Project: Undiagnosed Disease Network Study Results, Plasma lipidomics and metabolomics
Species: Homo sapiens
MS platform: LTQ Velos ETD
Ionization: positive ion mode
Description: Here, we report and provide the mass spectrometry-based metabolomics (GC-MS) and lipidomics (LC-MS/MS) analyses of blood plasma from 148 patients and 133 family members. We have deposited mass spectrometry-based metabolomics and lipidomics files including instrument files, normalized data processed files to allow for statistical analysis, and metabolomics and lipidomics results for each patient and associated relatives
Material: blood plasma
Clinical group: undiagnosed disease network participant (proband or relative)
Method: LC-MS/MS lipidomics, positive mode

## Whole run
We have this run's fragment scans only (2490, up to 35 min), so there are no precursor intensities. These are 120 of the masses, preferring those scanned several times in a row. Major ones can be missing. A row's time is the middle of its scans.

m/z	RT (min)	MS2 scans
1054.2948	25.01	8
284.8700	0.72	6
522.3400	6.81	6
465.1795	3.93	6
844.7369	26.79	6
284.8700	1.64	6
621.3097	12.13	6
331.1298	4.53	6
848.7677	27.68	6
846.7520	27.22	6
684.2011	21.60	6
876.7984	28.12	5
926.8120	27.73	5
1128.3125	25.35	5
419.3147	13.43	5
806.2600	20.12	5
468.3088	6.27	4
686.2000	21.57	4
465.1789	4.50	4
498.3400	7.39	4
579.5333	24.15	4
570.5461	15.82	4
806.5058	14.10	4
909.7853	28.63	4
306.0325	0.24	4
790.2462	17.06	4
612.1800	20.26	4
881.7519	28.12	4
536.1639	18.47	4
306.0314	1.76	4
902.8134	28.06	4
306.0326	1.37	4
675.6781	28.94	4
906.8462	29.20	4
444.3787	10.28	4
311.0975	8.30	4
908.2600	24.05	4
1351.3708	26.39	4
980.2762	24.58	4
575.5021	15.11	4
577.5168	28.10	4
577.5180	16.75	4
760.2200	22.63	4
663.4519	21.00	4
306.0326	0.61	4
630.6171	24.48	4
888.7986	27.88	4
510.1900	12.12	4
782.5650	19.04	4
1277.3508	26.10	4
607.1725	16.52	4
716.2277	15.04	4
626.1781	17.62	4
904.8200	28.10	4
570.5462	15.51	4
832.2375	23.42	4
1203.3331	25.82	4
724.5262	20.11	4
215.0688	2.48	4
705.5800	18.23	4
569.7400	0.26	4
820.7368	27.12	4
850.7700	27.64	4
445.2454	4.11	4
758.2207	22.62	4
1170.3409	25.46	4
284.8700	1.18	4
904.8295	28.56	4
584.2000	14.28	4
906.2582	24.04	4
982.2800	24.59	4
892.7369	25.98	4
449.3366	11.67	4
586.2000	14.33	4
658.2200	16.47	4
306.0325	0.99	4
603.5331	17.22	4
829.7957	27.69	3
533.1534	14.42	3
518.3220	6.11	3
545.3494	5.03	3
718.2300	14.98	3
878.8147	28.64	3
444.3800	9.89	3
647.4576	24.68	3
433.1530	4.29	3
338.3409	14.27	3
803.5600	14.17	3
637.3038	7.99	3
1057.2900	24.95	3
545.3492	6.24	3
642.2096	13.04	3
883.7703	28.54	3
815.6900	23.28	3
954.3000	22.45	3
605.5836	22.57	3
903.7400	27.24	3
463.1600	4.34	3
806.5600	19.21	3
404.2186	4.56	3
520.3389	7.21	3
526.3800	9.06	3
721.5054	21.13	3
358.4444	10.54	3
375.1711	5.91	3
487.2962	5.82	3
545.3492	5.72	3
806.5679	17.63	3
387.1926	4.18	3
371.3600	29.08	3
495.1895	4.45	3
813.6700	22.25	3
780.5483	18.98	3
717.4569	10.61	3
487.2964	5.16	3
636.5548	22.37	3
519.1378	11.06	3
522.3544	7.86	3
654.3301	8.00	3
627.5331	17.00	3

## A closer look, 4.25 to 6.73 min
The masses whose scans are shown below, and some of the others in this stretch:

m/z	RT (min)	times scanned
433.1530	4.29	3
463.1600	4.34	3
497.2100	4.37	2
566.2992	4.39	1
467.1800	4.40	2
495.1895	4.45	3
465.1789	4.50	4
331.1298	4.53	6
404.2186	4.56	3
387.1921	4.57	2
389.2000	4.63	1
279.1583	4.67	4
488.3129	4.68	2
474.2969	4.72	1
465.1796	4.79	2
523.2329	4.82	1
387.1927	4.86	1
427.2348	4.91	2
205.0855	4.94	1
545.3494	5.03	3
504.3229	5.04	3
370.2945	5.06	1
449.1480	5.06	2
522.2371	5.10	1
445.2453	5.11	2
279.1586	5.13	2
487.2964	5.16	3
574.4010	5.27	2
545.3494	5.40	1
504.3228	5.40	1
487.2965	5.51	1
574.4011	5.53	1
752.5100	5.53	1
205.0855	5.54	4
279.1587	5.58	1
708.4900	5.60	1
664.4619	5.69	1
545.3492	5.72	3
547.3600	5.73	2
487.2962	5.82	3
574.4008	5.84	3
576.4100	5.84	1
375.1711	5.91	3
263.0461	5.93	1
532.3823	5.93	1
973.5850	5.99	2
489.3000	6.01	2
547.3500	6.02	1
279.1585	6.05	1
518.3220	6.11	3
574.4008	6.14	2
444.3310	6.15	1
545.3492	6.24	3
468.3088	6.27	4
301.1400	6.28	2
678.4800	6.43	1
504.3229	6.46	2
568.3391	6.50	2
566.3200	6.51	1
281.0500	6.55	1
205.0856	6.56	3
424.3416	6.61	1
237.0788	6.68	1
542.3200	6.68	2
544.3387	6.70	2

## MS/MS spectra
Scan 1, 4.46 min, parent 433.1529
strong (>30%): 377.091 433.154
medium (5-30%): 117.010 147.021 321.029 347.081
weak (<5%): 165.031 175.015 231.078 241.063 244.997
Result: Tentative composition C19H31O7P2+.
Peak formulas, by exact mass: 147.021 C5H8O3P+ | 165.031 C5H10O4P+ | 175.015 C6H8O4P+ | 321.029 C11H15O7P2+ (C8H16 lost) | 347.081 C14H21O6P2+ (C5H10O lost) | 377.091 C15H23O7P2+ (C4H8 lost) | 433.154 C19H31O7P2+ precursor
Structure candidates for C19H30O7P2 [M+H]+, most likely first: CC(C)(C)c1ccc(OP2(=O)OCC3(COP(=O)(O)C3)CO2)c(C(C)(C)C)c1 (in silico): 16% | other: 84%

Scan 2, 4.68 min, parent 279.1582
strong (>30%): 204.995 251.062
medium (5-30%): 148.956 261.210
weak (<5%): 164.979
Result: Tentative composition C16H23O4+. Some main peaks are unassigned, so the spectrum may be mixed.

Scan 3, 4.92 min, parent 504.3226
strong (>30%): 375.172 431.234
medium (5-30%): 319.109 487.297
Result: Tentative composition C29H47NO4P+.
Peak formulas, by exact mass: 319.109 C17H20O4P+ (C12H27N lost) | 375.172 C21H28O4P+ (C8H19N lost) | 431.234 C25H36O4P+ (C4H11N lost) | 487.297 C29H44O4P+ (NH3 lost)
Structure candidates for C29H43O4P [M+NH4]+, most likely first: CC(C)(C)c1cc2c(c(C(C)(C)C)c1)OP(=O)(O)Oc1c(cc(C(C)(C)C)cc1C(C)(C)C)C2: 47% | other: 53%

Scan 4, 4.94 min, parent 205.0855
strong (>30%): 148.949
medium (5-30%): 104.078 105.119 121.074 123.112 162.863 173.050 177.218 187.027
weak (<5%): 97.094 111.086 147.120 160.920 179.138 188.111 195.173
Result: Composition C12H13O3+; not identified further. This scan alone may not settle the call. Some main peaks are unassigned, so the spectrum may be mixed.

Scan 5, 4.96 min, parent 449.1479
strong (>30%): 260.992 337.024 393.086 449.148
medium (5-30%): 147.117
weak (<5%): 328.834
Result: Candidate ion formulas, none certain: C19H31O8P2+ 0.33; C24H27NaO5P+ 0.16. Precursor loses C4H8 to 393.086. Small ions: 147.117 C11H15+.

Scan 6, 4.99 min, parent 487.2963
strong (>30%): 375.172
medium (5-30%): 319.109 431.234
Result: [M+H]+ of C29H43O4P; best candidate, uncertain: CC(C)(C)c1cc2c(c(C(C)(C)C)c1)OP(=O)(O)Oc1c(cc(C(C)(C)C)cc1C(C)(C)C)C2. Likely class: Organic phosphoric acids and derivatives.
Peak formulas, by exact mass: 319.109 C17H20O4P+ (C12H24 lost) | 375.172 C21H28O4P+ (C8H16 lost) | 431.234 C25H36O4P+ (C4H8 lost)
Structure candidates for C29H43O4P [M+H]+, most likely first: CC(C)(C)c1cc2c(c(C(C)(C)C)c1)OP(=O)(O)Oc1c(cc(C(C)(C)C)cc1C(C)(C)C)C2: 54% | CC(C)(C)c1ccc2c(C(C)(C)C)c1Cc1c(C(C)(C)C)ccc(c1C(C)(C)C)OP(=O)(O)O2: 4% | COP1(=O)Oc2c(cc(C(C)(C)C)cc2C(C)(C)C)-c2cc(C(C)(C)C)cc(C(C)(C)C)c2O1: 4% | CC(C)(C)c1cc2c(c(C(C)(C)C)c1)Cc1c(cc(C(C)(C)C)cc1C(C)(C)C)OP(=O)(O)O2: 4% | other: 34%

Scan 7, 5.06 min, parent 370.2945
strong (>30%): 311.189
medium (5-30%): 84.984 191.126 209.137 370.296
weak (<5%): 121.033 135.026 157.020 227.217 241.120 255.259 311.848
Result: Tentative composition C21H40NO4+. This scan alone may not settle the call. Some main peaks are unassigned, so the spectrum may be mixed.

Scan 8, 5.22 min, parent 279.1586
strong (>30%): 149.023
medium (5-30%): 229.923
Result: Ion C16H23O4+, likely [M+H]+ of C16H22O4; structure open. Likely class: Benzene and substituted derivatives.
Peak formulas, by exact mass: 149.023 C8H5O3+ (C8H18O lost)

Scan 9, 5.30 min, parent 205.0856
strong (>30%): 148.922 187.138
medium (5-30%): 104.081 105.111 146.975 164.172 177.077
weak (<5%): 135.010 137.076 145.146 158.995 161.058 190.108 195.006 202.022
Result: Tentative composition C12H13O3+. This scan alone may not settle the call. Some main peaks are unassigned, so the spectrum may be mixed.

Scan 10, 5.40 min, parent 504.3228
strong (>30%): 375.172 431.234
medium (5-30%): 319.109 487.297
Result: Tentative composition C29H47NO4P+.
Peak formulas, by exact mass: 319.109 C17H20O4P+ (C12H27N lost) | 375.172 C21H28O4P+ (C8H19N lost) | 431.234 C25H36O4P+ (C4H11N lost) | 487.297 C29H44O4P+ (NH3 lost)
Structure candidates for C29H43O4P [M+NH4]+, most likely first: CC(C)(C)c1cc2c(c(C(C)(C)C)c1)OP(=O)(O)Oc1c(cc(C(C)(C)C)cc1C(C)(C)C)C2: 47% | other: 53%

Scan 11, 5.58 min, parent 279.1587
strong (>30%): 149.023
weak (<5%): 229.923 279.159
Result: Ion C16H23O4+, likely [M+H]+ of C16H22O4; structure open. Likely class: Benzene and substituted derivatives.
Peak formulas, by exact mass: 149.023 C8H5O3+ (C8H18O lost) | 279.159 C16H23O4+ precursor

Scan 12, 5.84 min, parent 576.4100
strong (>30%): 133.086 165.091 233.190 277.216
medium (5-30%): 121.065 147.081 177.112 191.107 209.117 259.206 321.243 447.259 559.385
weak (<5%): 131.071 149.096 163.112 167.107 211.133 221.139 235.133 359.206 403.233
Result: [M+NH4]+ of C30H54O9; best candidate, uncertain: Anapoe-X-114, CC(C)(C)CC(C)(C)c1ccc(OCCOCCOCCOCCOCCOCCOCCOCCO)cc1. Likely class: Benzene and substituted derivatives.
Peak formulas, by exact mass: 121.065 C8H9O+ | 131.071 C6H11O3+ | 133.086 C6H13O3+ | 147.081 C10H11O+ | 149.096 C10H13O+ | 165.091 C10H13O2+ | 177.112 C8H17O4+ | 191.107 C12H15O2+ | 209.117 C12H17O3+ | 221.139 C10H21O5+ | 233.190 C16H25O+ | 259.206 C18H27O+ | 277.216 C18H29O2+ | 447.259 C22H39O9+ (C8H19N lost) | 559.385 C30H55O9+ (NH3 lost)
Structure candidates for C30H54O9 [M+NH4]+, most likely first: Anapoe-X-114, CC(C)(C)CC(C)(C)c1ccc(OCCOCCOCCOCCOCCOCCOCCOCCO)cc1: 61% | other: 39%

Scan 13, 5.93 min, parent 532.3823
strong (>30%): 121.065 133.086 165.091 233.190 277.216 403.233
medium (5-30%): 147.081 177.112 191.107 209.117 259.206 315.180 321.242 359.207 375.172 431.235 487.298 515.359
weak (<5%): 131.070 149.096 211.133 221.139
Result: Likely CC(C)(C)CC(C)(C)c1ccc(OCCOCCOCCOCCOCCOCCOCCO)cc1 (C28H50O8, [M+NH4]+). Likely class: Benzene and substituted derivatives.
Peak formulas, by exact mass: 121.065 C8H9O+ | 147.081 C10H11O+ | 165.091 C10H13O2+ | 191.107 C12H15O2+ | 209.117 C12H17O3+ | 233.190 C16H25O+ from *CCOc1ccc(C(C)(C)CC(C)(C)C)cc1 | 259.206 C18H27O+ | 277.216 C18H29O2+ from *CCOCCOc1ccc(C(C)(C)CC(C)(C)C)cc1 | 315.180 C16H27O6+ | 359.207 C18H31O7+ (C10H23NO lost) | 403.233 C20H35O8+ from *c1ccc(OCCOCCOCCOCCOCCOCCOCCO)cc1 | 515.359 C28H51O8+ (NH3 lost)
Structure candidates for C28H50O8 [M+NH4]+, most likely first: CC(C)(C)CC(C)(C)c1ccc(OCCOCCOCCOCCOCCOCCOCCO)cc1: 73% | other: 27%

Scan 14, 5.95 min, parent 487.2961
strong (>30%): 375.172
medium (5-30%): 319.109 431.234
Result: [M+H]+ of C29H43O4P; best candidate, uncertain: CC(C)(C)c1cc2c(c(C(C)(C)C)c1)OP(=O)(O)Oc1c(cc(C(C)(C)C)cc1C(C)(C)C)C2. Likely class: Organic phosphoric acids and derivatives.
Peak formulas, by exact mass: 319.109 C17H20O4P+ (C12H24 lost) | 375.172 C21H28O4P+ (C8H16 lost) | 431.234 C25H36O4P+ (C4H8 lost)
Structure candidates for C29H43O4P [M+H]+, most likely first: CC(C)(C)c1cc2c(c(C(C)(C)C)c1)OP(=O)(O)Oc1c(cc(C(C)(C)C)cc1C(C)(C)C)C2: 53% | CC(C)(C)c1ccc2c(C(C)(C)C)c1Cc1c(C(C)(C)C)ccc(c1C(C)(C)C)OP(=O)(O)O2: 4% | COP1(=O)Oc2c(cc(C(C)(C)C)cc2C(C)(C)C)-c2cc(C(C)(C)C)cc(C(C)(C)C)c2O1: 4% | CC(C)(C)c1cc2c(c(C(C)(C)C)c1)Cc1c(cc(C(C)(C)C)cc1C(C)(C)C)OP(=O)(O)O2: 4% | other: 35%

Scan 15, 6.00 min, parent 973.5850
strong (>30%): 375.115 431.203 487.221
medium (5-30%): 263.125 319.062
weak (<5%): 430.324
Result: Tentative composition C58H87O8P2+. This scan alone may not settle the call.

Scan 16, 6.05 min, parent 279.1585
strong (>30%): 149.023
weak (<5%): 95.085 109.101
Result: [M+H]+ of C16H22O4; a weak lead is Dibutyl phthalate, CCCCOC(=O)c1ccccc1C(=O)OCCCC or something close to it.
Peak formulas, by exact mass: 149.023 C8H5O3+ (C8H18O lost)

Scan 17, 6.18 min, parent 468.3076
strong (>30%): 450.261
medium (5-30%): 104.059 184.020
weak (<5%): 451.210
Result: Composition C22H47NO7P+; not identified further. This scan alone may not settle the call. Some main peaks are unassigned, so the spectrum may be mixed.

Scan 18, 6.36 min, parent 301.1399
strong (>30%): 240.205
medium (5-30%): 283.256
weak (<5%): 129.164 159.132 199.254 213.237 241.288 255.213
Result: Composition C16H22NaO4+; not identified further. Another ion of the same compound would help confirm this.

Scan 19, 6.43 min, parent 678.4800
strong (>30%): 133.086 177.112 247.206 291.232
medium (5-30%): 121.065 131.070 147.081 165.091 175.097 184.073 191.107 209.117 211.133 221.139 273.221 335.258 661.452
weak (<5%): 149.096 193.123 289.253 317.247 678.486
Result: [M+NH4]+ of C35H64O11; a weak lead is CCCCCCCCCc1ccc(OCCOCCOCCOCCOCCOCCOCCOCCOCCOCCO)cc1 or something close to it. Likely class: Phenol ethers.
Peak formulas, by exact mass: 121.065 C8H9O+ | 131.070 C6H11O3+ | 133.086 C6H13O3+ | 147.081 C10H11O+ | 149.096 C10H13O+ | 165.091 C10H13O2+ | 175.097 C8H15O4+ | 177.112 C8H17O4+ | 191.107 C12H15O2+ | 193.123 C12H17O2+ | 209.117 C12H17O3+ | 211.133 C12H19O3+ | 221.139 C10H21O5+ | 247.206 C17H27O+ | 273.221 C19H29O+ | 289.253 C20H33O+ | 291.232 C19H31O2+ | 317.247 C21H33O2+ | 335.258 C21H35O3+ | 661.452 C35H65O11+ (NH3 lost)
Structure candidates for C35H64O11 [M+NH4]+, most likely first: CCCCCCCCCc1ccc(OCCOCCOCCOCCOCCOCCOCCOCCOCCOCCO)cc1: 34% | CC(C)CC(C)CC(C)c1ccc(OCCOCCOCCOCCOCCOCCOCCOCCOCCOCCO)cc1: 6% | CCC(C)CCC(CC)c1ccc(OCCOCCOCCOCCOCCOCCOCCOCCOCCOCCO)cc1: 6% | CCCCCCC(C)(C)c1ccc(OCCOCCOCCOCCOCCOCCOCCOCCOCCOCCO)cc1: 4% | CC(C)CCCCCCc1ccc(OCCOCCOCCOCCOCCOCCOCCOCCOCCOCCO)cc1: 3% | other: 47%

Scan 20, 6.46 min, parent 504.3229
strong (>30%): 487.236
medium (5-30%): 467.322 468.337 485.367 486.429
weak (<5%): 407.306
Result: Tentative composition C29H47NO4P+. This scan alone may not settle the call. Some main peaks are unassigned, so the spectrum may be mixed.

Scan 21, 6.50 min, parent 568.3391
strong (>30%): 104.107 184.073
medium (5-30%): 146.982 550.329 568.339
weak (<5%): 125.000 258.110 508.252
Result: Probably LPC 22:6, C30H50NO7P, as [M+H]+.
Peak formulas, by exact mass: 104.107 C5H14NO+ | 184.073 C5H15NO4P+ | 550.329 C30H49NO6P+ (H2O lost) | 568.339 C30H51NO7P+ precursor

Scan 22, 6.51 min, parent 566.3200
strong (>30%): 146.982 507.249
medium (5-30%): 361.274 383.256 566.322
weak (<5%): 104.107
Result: Probably LPC 20:4, C28H50NO7P, as [M+Na]+.
Peak formulas, by exact mass: 146.982 C2H5NaO4P+ | 361.274 C23H37O3+ | 507.249 C25H41NaO7P+ (C3H9N lost) | 566.322 C28H50NNaO7P+ precursor

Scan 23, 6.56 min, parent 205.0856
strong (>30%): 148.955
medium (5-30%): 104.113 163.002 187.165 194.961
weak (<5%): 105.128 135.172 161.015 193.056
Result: Tentative composition C12H13O3+. This scan alone may not settle the call. Some main peaks are unassigned, so the spectrum may be mixed.

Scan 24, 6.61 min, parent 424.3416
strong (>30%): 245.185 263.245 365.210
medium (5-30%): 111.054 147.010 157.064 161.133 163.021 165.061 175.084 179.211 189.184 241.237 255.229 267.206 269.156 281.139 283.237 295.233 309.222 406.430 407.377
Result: Tentative composition C25H46NO4+. This scan alone may not settle the call. Some main peaks are unassigned, so the spectrum may be mixed.

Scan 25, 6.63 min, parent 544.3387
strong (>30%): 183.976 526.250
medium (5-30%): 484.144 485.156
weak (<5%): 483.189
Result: Tentative composition C28H51NO7P+. Some main peaks are unassigned, so the spectrum may be mixed.

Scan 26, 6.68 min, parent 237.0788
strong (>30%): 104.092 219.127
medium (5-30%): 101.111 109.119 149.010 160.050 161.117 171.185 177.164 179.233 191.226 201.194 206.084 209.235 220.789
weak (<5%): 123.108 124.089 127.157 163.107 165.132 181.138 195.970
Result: Small ions: 161.117 C8H17O3+.

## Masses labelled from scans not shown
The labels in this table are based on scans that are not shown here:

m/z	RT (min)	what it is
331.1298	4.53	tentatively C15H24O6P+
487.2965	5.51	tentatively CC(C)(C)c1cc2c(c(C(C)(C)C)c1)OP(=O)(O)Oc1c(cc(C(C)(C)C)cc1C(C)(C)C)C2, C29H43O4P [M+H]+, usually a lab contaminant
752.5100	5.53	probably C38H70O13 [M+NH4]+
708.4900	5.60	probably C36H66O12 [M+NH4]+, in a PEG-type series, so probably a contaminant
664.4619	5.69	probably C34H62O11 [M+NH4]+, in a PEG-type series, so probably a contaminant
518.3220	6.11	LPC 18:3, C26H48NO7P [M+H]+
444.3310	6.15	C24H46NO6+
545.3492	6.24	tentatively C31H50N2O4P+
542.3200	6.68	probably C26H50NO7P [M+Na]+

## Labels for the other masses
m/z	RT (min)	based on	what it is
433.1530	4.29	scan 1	tentatively C19H31O7P2+
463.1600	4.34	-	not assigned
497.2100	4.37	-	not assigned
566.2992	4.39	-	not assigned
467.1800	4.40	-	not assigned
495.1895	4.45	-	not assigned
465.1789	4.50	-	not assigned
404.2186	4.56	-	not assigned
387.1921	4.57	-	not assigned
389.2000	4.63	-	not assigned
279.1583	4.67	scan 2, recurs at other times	tentatively C16H23O4+ (the spectrum may be mixed) (perhaps background, or a peak's tail)
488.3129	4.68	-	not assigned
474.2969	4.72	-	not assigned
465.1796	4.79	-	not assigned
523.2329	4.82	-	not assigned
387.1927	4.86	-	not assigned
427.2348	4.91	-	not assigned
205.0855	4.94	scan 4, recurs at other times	probably C12H13O3+ (the spectrum may be mixed) (perhaps background, or a peak's tail)
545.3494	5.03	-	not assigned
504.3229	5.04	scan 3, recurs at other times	tentatively C29H47NO4P+ (perhaps background, or a peak's tail)
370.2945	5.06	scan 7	tentatively C21H40NO4+ (the spectrum may be mixed)
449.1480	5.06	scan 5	not assigned
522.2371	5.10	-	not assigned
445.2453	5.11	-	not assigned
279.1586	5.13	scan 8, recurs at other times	probably C16H22O4 [M+H]+ (perhaps background, or a peak's tail)
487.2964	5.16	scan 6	tentatively CC(C)(C)c1cc2c(c(C(C)(C)C)c1)OP(=O)(O)Oc1c(cc(C(C)(C)C)cc1C(C)(C)C)C2, C29H43O4P [M+H]+, usually a lab contaminant
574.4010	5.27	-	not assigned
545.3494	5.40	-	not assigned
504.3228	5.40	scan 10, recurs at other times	tentatively C29H47NO4P+ (perhaps background, or a peak's tail)
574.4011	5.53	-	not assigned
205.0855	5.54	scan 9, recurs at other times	tentatively C12H13O3+ (the spectrum may be mixed) (perhaps background, or a peak's tail)
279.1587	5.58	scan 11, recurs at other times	probably C16H22O4 [M+H]+ (perhaps background, or a peak's tail)
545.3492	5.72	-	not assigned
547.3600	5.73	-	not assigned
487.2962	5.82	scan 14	tentatively CC(C)(C)c1cc2c(c(C(C)(C)C)c1)OP(=O)(O)Oc1c(cc(C(C)(C)C)cc1C(C)(C)C)C2, C29H43O4P [M+H]+, usually a lab contaminant
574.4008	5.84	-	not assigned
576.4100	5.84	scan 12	tentatively Anapoe-X-114, C30H54O9 [M+NH4]+, usually a lab contaminant
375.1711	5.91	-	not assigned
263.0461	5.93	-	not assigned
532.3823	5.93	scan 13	likely CC(C)(C)CC(C)(C)c1ccc(OCCOCCOCCOCCOCCOCCOCCO)cc1, C28H50O8 [M+NH4]+, usually a lab contaminant
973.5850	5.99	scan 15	tentatively C58H87O8P2+
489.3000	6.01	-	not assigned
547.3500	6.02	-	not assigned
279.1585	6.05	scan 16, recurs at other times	tentatively Dibutyl phthalate or an isomer, C16H22O4 [M+H]+, usually a lab contaminant (perhaps background, or a peak's tail)
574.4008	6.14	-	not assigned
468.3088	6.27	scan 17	probably C22H47NO7P+ (the spectrum may be mixed)
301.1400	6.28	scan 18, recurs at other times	probably C16H22NaO4+ (perhaps background, or a peak's tail)
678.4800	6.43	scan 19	tentatively CCCCCCCCCc1ccc(OCCOCCOCCOCCOCCOCCOCCOCCOCCOCCO)cc1 or an isomer, C35H64O11 [M+NH4]+, usually a lab contaminant
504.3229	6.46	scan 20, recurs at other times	tentatively C29H47NO4P+ (the spectrum may be mixed) (perhaps background, or a peak's tail)
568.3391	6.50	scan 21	likely LPC 22:6, C30H50NO7P [M+H]+
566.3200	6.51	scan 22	likely LPC 20:4, C28H50NO7P [M+Na]+
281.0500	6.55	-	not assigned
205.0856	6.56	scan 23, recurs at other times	tentatively C12H13O3+ (the spectrum may be mixed) (perhaps background, or a peak's tail)
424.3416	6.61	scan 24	tentatively C25H46NO4+ (the spectrum may be mixed)
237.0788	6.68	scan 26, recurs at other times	not assigned (perhaps background, or a peak's tail)
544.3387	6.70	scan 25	tentatively C28H51NO7P+ (the spectrum may be mixed)